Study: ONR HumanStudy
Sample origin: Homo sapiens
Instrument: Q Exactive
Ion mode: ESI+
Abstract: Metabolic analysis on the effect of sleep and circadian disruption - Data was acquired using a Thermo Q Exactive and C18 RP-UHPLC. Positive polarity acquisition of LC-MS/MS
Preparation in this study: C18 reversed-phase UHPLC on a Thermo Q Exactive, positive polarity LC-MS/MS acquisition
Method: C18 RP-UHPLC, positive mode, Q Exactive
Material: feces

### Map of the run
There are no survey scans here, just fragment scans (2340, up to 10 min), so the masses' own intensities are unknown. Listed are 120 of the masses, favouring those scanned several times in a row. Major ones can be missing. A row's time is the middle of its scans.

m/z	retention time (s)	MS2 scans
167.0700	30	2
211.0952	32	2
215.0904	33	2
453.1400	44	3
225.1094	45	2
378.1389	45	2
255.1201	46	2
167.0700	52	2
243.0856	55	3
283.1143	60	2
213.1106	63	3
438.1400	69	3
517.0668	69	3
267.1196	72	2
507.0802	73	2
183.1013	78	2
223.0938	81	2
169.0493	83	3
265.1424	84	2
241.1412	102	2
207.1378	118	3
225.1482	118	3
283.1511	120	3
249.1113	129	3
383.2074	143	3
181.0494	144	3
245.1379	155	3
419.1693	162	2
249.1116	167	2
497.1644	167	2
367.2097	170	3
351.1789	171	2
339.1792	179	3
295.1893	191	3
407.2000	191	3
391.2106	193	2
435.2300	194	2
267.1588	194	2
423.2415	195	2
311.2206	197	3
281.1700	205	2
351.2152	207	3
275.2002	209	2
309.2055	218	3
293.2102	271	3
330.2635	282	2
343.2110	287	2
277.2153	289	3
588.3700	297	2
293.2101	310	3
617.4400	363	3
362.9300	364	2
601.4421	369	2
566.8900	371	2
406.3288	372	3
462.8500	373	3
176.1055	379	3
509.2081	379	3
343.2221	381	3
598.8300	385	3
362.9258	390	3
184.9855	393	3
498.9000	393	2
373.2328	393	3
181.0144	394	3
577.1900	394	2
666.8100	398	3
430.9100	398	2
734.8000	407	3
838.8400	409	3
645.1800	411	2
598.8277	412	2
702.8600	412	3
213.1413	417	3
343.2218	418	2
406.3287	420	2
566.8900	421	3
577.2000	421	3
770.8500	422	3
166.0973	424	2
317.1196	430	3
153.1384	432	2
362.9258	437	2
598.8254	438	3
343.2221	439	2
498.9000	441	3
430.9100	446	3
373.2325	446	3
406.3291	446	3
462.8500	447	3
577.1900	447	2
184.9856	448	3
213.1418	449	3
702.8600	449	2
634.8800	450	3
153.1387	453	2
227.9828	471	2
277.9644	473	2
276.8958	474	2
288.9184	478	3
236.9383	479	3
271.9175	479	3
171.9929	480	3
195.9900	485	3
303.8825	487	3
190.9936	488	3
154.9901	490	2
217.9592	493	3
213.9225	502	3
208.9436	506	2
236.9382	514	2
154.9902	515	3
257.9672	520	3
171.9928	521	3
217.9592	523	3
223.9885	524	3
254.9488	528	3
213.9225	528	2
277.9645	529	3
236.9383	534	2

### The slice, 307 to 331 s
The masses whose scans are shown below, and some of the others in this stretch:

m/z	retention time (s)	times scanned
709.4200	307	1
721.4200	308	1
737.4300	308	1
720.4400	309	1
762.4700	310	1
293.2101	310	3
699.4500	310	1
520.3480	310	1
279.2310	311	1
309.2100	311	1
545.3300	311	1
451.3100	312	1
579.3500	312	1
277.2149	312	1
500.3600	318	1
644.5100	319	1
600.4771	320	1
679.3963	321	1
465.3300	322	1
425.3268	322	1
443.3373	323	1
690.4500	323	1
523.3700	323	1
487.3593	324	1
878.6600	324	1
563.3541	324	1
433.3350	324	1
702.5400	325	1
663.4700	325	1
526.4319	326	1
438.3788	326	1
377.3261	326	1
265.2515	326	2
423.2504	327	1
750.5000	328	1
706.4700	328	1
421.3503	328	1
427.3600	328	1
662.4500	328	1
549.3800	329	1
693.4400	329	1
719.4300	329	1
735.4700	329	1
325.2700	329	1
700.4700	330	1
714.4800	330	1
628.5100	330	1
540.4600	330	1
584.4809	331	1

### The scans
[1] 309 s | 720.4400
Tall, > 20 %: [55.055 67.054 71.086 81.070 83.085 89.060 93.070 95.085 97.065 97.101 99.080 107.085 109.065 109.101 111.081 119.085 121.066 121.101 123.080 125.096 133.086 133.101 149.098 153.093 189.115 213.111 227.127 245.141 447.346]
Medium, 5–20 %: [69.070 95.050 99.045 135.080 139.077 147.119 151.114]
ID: Small ions: 133.101 C10H13+, 119.085 C9H11+, 109.101 C8H13+, 107.085 C8H11+, 99.045 C5H7O2+, 97.101 C7H13+, 95.085 C7H11+, 93.070 C7H9+, 89.060 C4H9O2+, 83.085 C6H11+, 81.070 C6H9+, 71.086 C5H11+, 69.070 C5H9+, 67.054 C5H7+, 55.055 C4H7+. Commonly read as 89.060 (polyethylene glycol unit), though other structures fit.

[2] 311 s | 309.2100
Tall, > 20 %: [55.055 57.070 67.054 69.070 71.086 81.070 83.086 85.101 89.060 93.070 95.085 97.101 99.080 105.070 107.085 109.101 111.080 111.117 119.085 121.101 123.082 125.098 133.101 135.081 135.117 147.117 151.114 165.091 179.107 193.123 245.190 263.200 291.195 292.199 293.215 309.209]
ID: Small ions: 147.117 C11H15+, 135.117 C10H15+, 133.101 C10H13+, 119.085 C9H11+, 111.117 C8H15+, 109.101 C8H13+, 107.085 C8H11+, 105.070 C8H9+, 97.101 C7H13+, 95.085 C7H11+, 93.070 C7H9+, 89.060 C4H9O2+, 85.101 C6H13+, 83.086 C6H11+, 81.070 C6H9+, 71.086 C5H11+, 69.070 C5H9+, 67.054 C5H7+, 57.070 C4H9+, 55.055 C4H7+. Commonly read as 89.060 (polyethylene glycol unit), though other structures fit.

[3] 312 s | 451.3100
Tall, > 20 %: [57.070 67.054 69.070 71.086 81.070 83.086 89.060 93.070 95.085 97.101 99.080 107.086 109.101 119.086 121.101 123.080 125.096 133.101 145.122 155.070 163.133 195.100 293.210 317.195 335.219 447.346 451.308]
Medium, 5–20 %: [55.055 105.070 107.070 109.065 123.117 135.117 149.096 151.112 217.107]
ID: Small ions: 163.133 C8H19O3+, 135.117 C10H15+, 133.101 C10H13+, 123.117 C9H15+, 119.086 C9H11+, 109.101 C8H13+, 107.086 C8H11+, 107.070 C4H11O3+, 105.070 C8H9+, 97.101 C7H13+, 95.085 C7H11+, 93.070 C7H9+, 89.060 C4H9O2+, 83.086 C6H11+, 81.070 C6H9+, 71.086 C5H11+, 69.070 C5H9+, 67.054 C5H7+, 57.070 C4H9+, 55.055 C4H7+. Commonly read as 89.060 (polyethylene glycol unit), though other structures fit.

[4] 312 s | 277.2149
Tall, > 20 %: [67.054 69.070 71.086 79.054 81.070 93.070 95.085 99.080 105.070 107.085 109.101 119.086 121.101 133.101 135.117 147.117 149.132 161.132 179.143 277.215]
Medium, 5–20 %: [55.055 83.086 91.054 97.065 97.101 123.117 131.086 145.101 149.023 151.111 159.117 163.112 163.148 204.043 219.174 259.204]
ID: Ion formula C18H29O2+; adduct and structure open. (p = 1.00).
Peaks:
  55.055: C4H7+
  67.054: C5H7+
  69.070: C5H9+
  71.086: C5H11+
  79.054: C6H7+ loss of C12H22O2
  81.070: C6H9+ loss of C12H20O2
  83.086: C6H11+ loss of C12H18O2
  91.054: C7H7+ loss of C11H22O2
  93.070: C7H9+ loss of C11H20O2
  95.085: C7H11+ loss of C11H18O2
  97.065: C6H9O+ loss of C12H20O
  97.101: C7H13+ loss of C11H16O2
  99.080: C6H11O+ loss of C12H18O
  105.070: C8H9+ loss of C10H20O2
  107.085: C8H11+ loss of C10H18O2
  109.101: C8H13+ loss of C10H16O2
  119.086: C9H11+ loss of C9H18O2
  123.117: C9H15+ loss of C9H14O2
  131.086: C10H11+ loss of C8H18O2
  133.101: C10H13+ loss of C8H16O2
  135.117: C10H15+ loss of C8H14O2
  145.101: C11H13+ loss of C7H16O2
  147.117: C11H15+ loss of C7H14O2
  149.132: C11H17+ loss of C7H12O2
  151.111: C10H15O+ loss of C8H14O
  159.117: C12H15+ loss of C6H14O2
  161.132: C12H17+ loss of C6H12O2
  163.112: C11H15O+ loss of C7H14O
  163.148: C12H19+ loss of C6H10O2
  179.143: C12H19O+ loss of C6H10O
  219.174: C15H23O+ loss of C3H6O
  259.204: C18H27O+ loss of H2O
  277.215: C18H29O2+ (precursor)

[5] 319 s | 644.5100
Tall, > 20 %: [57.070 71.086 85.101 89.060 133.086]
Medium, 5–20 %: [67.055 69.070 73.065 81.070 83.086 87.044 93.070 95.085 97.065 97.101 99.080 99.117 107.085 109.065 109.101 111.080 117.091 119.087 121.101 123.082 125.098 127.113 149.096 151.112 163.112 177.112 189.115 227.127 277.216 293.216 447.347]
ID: Small ions: 109.101 C8H13+, 107.085 C8H11+, 99.117 C7H15+, 97.101 C7H13+, 95.085 C7H11+, 93.070 C7H9+, 89.060 C4H9O2+, 87.044 C4H7O2+, 85.101 C6H13+, 83.086 C6H11+, 81.070 C6H9+, 71.086 C5H11+, 69.070 C5H9+, 67.055 C5H7+, 57.070 C4H9+. Commonly read as 89.060 (polyethylene glycol unit), though other structures fit. Formula candidates: C36H70NO8+ 0.29.

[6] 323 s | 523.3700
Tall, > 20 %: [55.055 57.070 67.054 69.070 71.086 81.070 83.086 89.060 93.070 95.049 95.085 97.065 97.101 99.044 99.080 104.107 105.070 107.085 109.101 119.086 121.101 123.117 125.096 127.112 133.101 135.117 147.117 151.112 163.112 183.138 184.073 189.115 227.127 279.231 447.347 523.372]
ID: Small ions: 147.117 C11H15+, 135.117 C10H15+, 133.101 C10H13+, 123.117 C9H15+, 119.086 C9H11+, 109.101 C8H13+, 107.085 C8H11+, 105.070 C8H9+, 104.107 C5H14NO+, 97.101 C7H13+, 95.085 C7H11+, 93.070 C7H9+, 89.060 C4H9O2+, 83.086 C6H11+, 81.070 C6H9+, 71.086 C5H11+, 69.070 C5H9+, 67.054 C5H7+, 57.070 C4H9+, 55.055 C4H7+. Commonly read as 104.107 (choline), 89.060 (polyethylene glycol unit), though other structures fit.

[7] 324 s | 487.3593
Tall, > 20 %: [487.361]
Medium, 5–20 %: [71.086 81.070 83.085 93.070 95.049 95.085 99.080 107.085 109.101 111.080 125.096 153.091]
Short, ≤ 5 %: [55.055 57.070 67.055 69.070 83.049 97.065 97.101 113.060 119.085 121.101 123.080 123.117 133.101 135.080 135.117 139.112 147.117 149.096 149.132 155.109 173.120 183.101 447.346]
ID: Ion C25H52NaO7+, likely [M+Na]+ of C25H52O7; structure open. (p = 0.92). Likely class: Organooxygen compounds. This ion alone may not settle the call.
Peaks:
  55.055: C4H7+
  57.070: C4H9+
  67.055: C5H7+
  69.070: C5H9+
  71.086: C5H11+
  81.070: C6H9+
  83.049: C5H7O+
  83.085: C6H11+
  93.070: C7H9+
  95.049: C6H7O+
  95.085: C7H11+
  97.065: C6H9O+
  97.101: C7H13+
  99.080: C6H11O+
  107.085: C8H11+
  109.101: C8H13+
  111.080: C7H11O+
  113.060: C6H9O2+
  119.085: C9H11+
  123.117: C9H15+
  133.101: C10H13+
  135.117: C10H15+
  139.112: C9H15O+
  147.117: C11H15+
  149.132: C11H17+
  153.091: C9H13O2+
  183.101: C10H15O3+
  487.361: C25H52NaO7+ (precursor)

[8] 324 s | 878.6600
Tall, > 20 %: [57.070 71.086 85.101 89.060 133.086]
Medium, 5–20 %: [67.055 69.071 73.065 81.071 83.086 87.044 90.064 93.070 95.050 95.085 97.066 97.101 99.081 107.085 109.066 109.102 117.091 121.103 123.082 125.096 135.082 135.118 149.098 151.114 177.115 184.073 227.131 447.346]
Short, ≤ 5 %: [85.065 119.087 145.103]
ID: Small ions: 135.118 C10H15+, 109.102 C8H13+, 109.066 C7H9O+, 107.085 C8H11+, 99.081 C6H11O+, 97.101 C7H13+, 97.066 C6H9O+, 95.085 C7H11+, 93.070 C7H9+, 89.060 C4H9O2+, 87.044 C4H7O2+, 85.101 C6H13+, 83.086 C6H11+, 81.071 C6H9+, 71.086 C5H11+, 69.071 C5H9+, 67.055 C5H7+, 57.070 C4H9+. Commonly read as 89.060 (polyethylene glycol unit), though other structures fit.

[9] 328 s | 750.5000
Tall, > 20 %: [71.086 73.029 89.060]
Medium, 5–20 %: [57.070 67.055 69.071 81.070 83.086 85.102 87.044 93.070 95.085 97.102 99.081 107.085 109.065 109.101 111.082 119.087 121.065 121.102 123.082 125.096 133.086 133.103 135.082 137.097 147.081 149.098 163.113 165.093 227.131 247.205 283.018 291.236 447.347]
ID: Best ion formula, uncertain: C42H73NO8P+. A better scan would help confirm this. (p = 0.71).
Peaks:
  57.070: C4H9+
  67.055: C5H7+
  69.071: C5H9+
  71.086: C5H11+
  73.029: C3H5O2+
  81.070: C6H9+
  83.086: C6H11+
  85.102: C6H13+
  87.044: C4H7O2+
  93.070: C7H9+
  95.085: C7H11+
  97.102: C7H13+
  99.081: C6H11O+
  107.085: C8H11+
  109.065: C7H9O+
  109.101: C8H13+
  111.082: C7H11O+
  119.087: C9H11+
  121.065: C8H9O+
  137.097: C9H13O+
  147.081: C10H11O+
  247.205: C17H27O+
  447.347: C28H47O4+

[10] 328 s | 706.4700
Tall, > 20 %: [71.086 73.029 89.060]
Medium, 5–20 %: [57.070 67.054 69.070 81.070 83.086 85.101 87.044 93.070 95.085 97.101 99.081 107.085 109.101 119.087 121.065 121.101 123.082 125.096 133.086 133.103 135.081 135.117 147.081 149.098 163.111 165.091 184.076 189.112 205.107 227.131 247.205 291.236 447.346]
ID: Ion C36H68NO12+, likely [M+NH4]+ of C36H64O12; structure open. A better scan would help confirm this. (p = 0.85).
Ranked candidates for C36H64O12 [M+NH4]+:
  CCCCCCCCCc1ccc(OCCOCCOCCOCCOCCOCCOCCOCCOCCOCCOC=O)cc1 (in silico) (0.12)
  CCCCCCCCCc1ccc(OCCOCCOCCOCCOCCOCCOCCOCCOCCOCC(=O)OC)cc1 (0.06)
  CCCCCCCCCc1ccc(OCCOCCOCCOCCOCCOCCOCCOCCOCCOCCC(=O)O)cc1 (0.06)
  none of these (0.76)
Peaks:
  57.070: C4H9+
  67.054: C5H7+
  69.070: C5H9+
  71.086: C5H11+
  73.029: C3H5O2+
  81.070: C6H9+
  83.086: C6H11+
  85.101: C6H13+
  87.044: C4H7O2+
  89.060: C4H9O2+
  93.070: C7H9+
  95.085: C7H11+
  97.101: C7H13+
  99.081: C6H11O+
  107.085: C8H11+
  109.101: C8H13+
  121.065: C8H9O+
  133.086: C6H13O3+
  135.117: C10H15+
  147.081: C10H11O+
  163.111: C11H15O+
  165.091: C10H13O2+
  184.076: C12H10NO+
  189.112: C9H17O4+
  205.107: C9H17O5+
  247.205: C17H27O+

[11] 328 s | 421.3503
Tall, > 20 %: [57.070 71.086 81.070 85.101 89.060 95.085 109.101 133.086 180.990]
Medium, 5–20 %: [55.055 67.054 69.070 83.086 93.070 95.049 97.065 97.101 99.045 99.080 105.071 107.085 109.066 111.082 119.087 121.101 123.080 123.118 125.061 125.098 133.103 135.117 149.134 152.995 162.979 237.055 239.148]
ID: Ion C23H49O6+, likely [M+H]+ of C23H48O6; structure open. (p = 0.91). Likely class: Organooxygen compounds. A better scan would help confirm this.
Peaks:
  55.055: C4H7+
  57.070: C4H9+
  67.054: C5H7+
  69.070: C5H9+
  71.086: C5H11+
  81.070: C6H9+
  83.086: C6H11+
  85.101: C6H13+
  93.070: C7H9+
  95.049: C6H7O+
  95.085: C7H11+
  97.065: C6H9O+
  97.101: C7H13+
  99.045: C5H7O2+
  99.080: C6H11O+
  105.071: C8H9+
  107.085: C8H11+
  109.066: C7H9O+
  109.101: C8H13+
  111.082: C7H11O+
  119.087: C9H11+
  123.118: C9H15+
  135.117: C10H15+
  239.148: C10H23O6+ loss of C13H26

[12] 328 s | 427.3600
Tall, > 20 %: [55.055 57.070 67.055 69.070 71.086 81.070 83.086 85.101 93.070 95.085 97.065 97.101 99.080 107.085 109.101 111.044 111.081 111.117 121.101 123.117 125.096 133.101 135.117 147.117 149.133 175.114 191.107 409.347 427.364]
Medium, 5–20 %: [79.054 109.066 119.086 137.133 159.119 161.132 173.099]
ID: Formula candidates: C29H47O2+ 0.60; C26H51O2S+ 0.09. Under C29H47O2+: assigned product ions: 409.347 C29H45O+, 191.107 C12H15O2+, 161.132 C12H17+, 149.133 C11H17+, 147.117 C11H15+, 137.133 C10H17+, 135.117 C10H15+, 133.101 C10H13+, 123.117 C9H15+, 119.086 C9H11+, 111.117 C8H15+, 111.081 C7H11O+, 111.044 C6H7O2+, 109.101 C8H13+, 109.066 C7H9O+, 107.085 C8H11+, 99.080 C6H11O+, 97.101 C7H13+, 97.065 C6H9O+, 95.085 C7H11+, 93.070 C7H9+, 85.101 C6H13+, 83.086 C6H11+, 81.070 C6H9+, 79.054 C6H7+, 71.086 C5H11+, 69.070 C5H9+, 67.055 C5H7+, 57.070 C4H9+, 55.055 C4H7+.

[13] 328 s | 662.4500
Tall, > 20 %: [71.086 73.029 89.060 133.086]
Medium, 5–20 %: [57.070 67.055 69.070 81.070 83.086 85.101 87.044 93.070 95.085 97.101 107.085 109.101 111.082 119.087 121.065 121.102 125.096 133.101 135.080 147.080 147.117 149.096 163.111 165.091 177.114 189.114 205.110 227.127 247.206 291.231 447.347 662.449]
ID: Ion C34H64NO11+, likely [M+NH4]+ of C34H60O11; structure open. (p = 0.80).
Peaks:
  57.070: C4H9+
  67.055: C5H7+
  69.070: C5H9+
  71.086: C5H11+
  73.029: C3H5O2+
  81.070: C6H9+
  83.086: C6H11+
  85.101: C6H13+
  87.044: C4H7O2+
  89.060: C4H9O2+
  93.070: C7H9+
  95.085: C7H11+
  97.101: C7H13+
  107.085: C8H11+
  109.101: C8H13+
  111.082: C7H11O+
  119.087: C9H11+
  121.065: C8H9O+
  133.086: C6H13O3+
  133.101: C10H13+
  147.080: C10H11O+
  147.117: C11H15+
  163.111: C11H15O+
  165.091: C10H13O2+
  227.127: C12H19O4+
  247.206: C17H27O+
  291.231: C19H31O2+
  662.449: C34H64NO11+ (precursor)

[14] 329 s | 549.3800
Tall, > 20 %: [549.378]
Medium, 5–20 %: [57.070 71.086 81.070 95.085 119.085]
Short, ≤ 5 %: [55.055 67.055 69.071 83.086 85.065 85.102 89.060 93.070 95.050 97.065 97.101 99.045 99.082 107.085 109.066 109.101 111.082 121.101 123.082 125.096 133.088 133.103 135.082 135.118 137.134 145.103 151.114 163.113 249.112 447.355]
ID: Small ions: 135.118 C10H15+, 119.085 C9H11+, 111.082 C7H11O+, 109.101 C8H13+, 109.066 C7H9O+, 107.085 C8H11+, 99.082 C6H11O+, 99.045 C5H7O2+, 97.101 C7H13+, 95.085 C7H11+, 93.070 C7H9+, 89.060 C4H9O2+, 85.102 C6H13+, 83.086 C6H11+, 81.070 C6H9+, 71.086 C5H11+, 69.071 C5H9+, 67.055 C5H7+, 57.070 C4H9+, 55.055 C4H7+. Commonly read as 89.060 (polyethylene glycol unit), though other structures fit. Formula candidates: C32H53O7+ 0.28. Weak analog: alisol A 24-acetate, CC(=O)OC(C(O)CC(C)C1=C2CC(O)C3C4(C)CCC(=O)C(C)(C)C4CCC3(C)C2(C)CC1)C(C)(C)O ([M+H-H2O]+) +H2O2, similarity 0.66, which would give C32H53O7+.

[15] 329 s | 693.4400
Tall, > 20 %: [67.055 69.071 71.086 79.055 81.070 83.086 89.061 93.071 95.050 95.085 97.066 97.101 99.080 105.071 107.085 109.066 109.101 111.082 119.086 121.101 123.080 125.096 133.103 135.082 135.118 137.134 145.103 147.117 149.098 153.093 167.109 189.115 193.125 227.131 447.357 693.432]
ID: Small ions: 147.117 C11H15+, 119.086 C9H11+, 111.082 C7H11O+, 109.101 C8H13+, 109.066 C7H9O+, 107.085 C8H11+, 97.101 C7H13+, 97.066 C6H9O+, 95.085 C7H11+, 95.050 C6H7O+, 93.071 C7H9+, 89.061 C4H9O2+, 83.086 C6H11+, 81.070 C6H9+, 79.055 C6H7+, 71.086 C5H11+, 69.071 C5H9+, 67.055 C5H7+. Commonly read as 89.061 (polyethylene glycol unit), though other structures fit.

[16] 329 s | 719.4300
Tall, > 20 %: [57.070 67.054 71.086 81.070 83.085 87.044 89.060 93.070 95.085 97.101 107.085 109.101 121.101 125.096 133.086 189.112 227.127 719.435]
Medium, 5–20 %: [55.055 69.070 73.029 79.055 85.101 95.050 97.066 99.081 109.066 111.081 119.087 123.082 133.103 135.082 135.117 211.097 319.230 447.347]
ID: Small ions: 135.117 C10H15+, 111.081 C7H11O+, 109.101 C8H13+, 109.066 C7H9O+, 107.085 C8H11+, 97.101 C7H13+, 95.085 C7H11+, 95.050 C6H7O+, 93.070 C7H9+, 89.060 C4H9O2+, 87.044 C4H7O2+, 85.101 C6H13+, 83.085 C6H11+, 81.070 C6H9+, 79.055 C6H7+, 73.029 C3H5O2+, 71.086 C5H11+, 69.070 C5H9+, 67.054 C5H7+, 57.070 C4H9+, 55.055 C4H7+. Commonly read as 89.060 (polyethylene glycol unit), though other structures fit.

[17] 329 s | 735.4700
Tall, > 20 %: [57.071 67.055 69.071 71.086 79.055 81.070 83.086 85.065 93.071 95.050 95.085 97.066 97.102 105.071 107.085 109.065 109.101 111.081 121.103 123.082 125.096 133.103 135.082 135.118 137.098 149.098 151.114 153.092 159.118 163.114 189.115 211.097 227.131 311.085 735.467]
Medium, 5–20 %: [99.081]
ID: Best ion formula, uncertain: C39H68NaO11+.
Peaks:
  57.071: C4H9+
  67.055: C5H7+
  69.071: C5H9+
  71.086: C5H11+
  79.055: C6H7+
  81.070: C6H9+
  83.086: C6H11+
  85.065: C5H9O+
  93.071: C7H9+
  95.050: C6H7O+
  95.085: C7H11+
  97.066: C6H9O+
  97.102: C7H13+
  99.081: C6H11O+
  105.071: C8H9+
  107.085: C8H11+
  109.065: C7H9O+
  109.101: C8H13+
  111.081: C7H11O+
  153.092: C9H13O2+
  211.097: C11H15O4+
  735.467: C39H68NaO11+ (precursor)

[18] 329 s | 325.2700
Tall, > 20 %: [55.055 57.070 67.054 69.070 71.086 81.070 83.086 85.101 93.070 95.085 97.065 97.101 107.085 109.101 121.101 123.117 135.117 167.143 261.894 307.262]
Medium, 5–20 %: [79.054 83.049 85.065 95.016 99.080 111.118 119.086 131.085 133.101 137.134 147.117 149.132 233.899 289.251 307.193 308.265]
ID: Ion formula C20H37O3+; adduct and structure open. (p = 1.00).
Peaks:
  55.055: C4H7+
  57.070: C4H9+
  67.054: C5H7+
  69.070: C5H9+
  71.086: C5H11+
  79.054: C6H7+
  81.070: C6H9+
  83.049: C5H7O+
  83.086: C6H11+
  85.065: C5H9O+
  85.101: C6H13+
  93.070: C7H9+
  95.085: C7H11+
  97.065: C6H9O+
  97.101: C7H13+
  99.080: C6H11O+
  107.085: C8H11+
  109.101: C8H13+
  111.118: C8H15+
  119.086: C9H11+
  123.117: C9H15+
  131.085: C10H11+
  133.101: C10H13+
  135.117: C10H15+ loss of C10H22O3
  147.117: C11H15+
  149.132: C11H17+ loss of C9H20O3
  167.143: C11H19O+ loss of C9H18O2
  289.251: C20H33O+ loss of 2 H2O
  307.262: C20H35O2+ loss of H2O

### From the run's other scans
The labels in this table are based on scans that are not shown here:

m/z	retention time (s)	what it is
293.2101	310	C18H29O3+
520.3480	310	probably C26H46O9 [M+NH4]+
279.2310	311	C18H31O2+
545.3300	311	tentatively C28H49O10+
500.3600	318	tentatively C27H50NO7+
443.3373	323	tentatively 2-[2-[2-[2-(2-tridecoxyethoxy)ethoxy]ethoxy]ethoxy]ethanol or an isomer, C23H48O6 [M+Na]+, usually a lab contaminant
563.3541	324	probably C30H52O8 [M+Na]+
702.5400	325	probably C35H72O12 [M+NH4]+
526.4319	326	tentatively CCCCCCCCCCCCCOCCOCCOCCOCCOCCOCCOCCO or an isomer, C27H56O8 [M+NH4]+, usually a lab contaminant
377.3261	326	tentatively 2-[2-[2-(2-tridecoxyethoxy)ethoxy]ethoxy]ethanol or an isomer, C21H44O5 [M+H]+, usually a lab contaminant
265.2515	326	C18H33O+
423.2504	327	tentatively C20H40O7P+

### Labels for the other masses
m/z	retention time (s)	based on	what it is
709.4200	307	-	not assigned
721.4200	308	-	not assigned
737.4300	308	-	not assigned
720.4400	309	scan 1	not assigned
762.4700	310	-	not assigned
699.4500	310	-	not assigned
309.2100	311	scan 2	not assigned
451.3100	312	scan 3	not assigned
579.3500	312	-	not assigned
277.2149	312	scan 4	C18H29O2+
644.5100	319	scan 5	not assigned
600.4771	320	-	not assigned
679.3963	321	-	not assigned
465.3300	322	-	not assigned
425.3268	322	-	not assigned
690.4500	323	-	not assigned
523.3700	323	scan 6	not assigned
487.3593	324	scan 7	probably C25H52O7 [M+Na]+
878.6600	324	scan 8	not assigned
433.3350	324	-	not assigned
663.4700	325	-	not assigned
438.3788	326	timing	probably [M+NH4]+ of the molecule that gives 443.3373 (C23H48O6), usually a lab contaminant
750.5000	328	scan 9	tentatively C42H73NO8P+
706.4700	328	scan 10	probably C36H64O12 [M+NH4]+
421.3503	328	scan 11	probably C23H48O6 [M+H]+
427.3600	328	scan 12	not assigned
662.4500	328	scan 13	probably C34H60O11 [M+NH4]+
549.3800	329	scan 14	not assigned
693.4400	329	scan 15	not assigned
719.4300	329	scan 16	not assigned
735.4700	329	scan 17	tentatively C39H68NaO11+
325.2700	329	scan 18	C20H37O3+
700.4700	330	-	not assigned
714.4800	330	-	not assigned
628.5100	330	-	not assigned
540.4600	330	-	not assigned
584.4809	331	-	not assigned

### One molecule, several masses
- At 323 s, 2 masses probably come from one molecule, tentatively 2-[2-[2-[2-(2-tridecoxyethoxy)ethoxy]ethoxy]ethoxy]ethanol or an isomer (C23H48O6), usually a lab contaminant: 443.3373 [M+Na]+ and 438.3788 [M+NH4]+.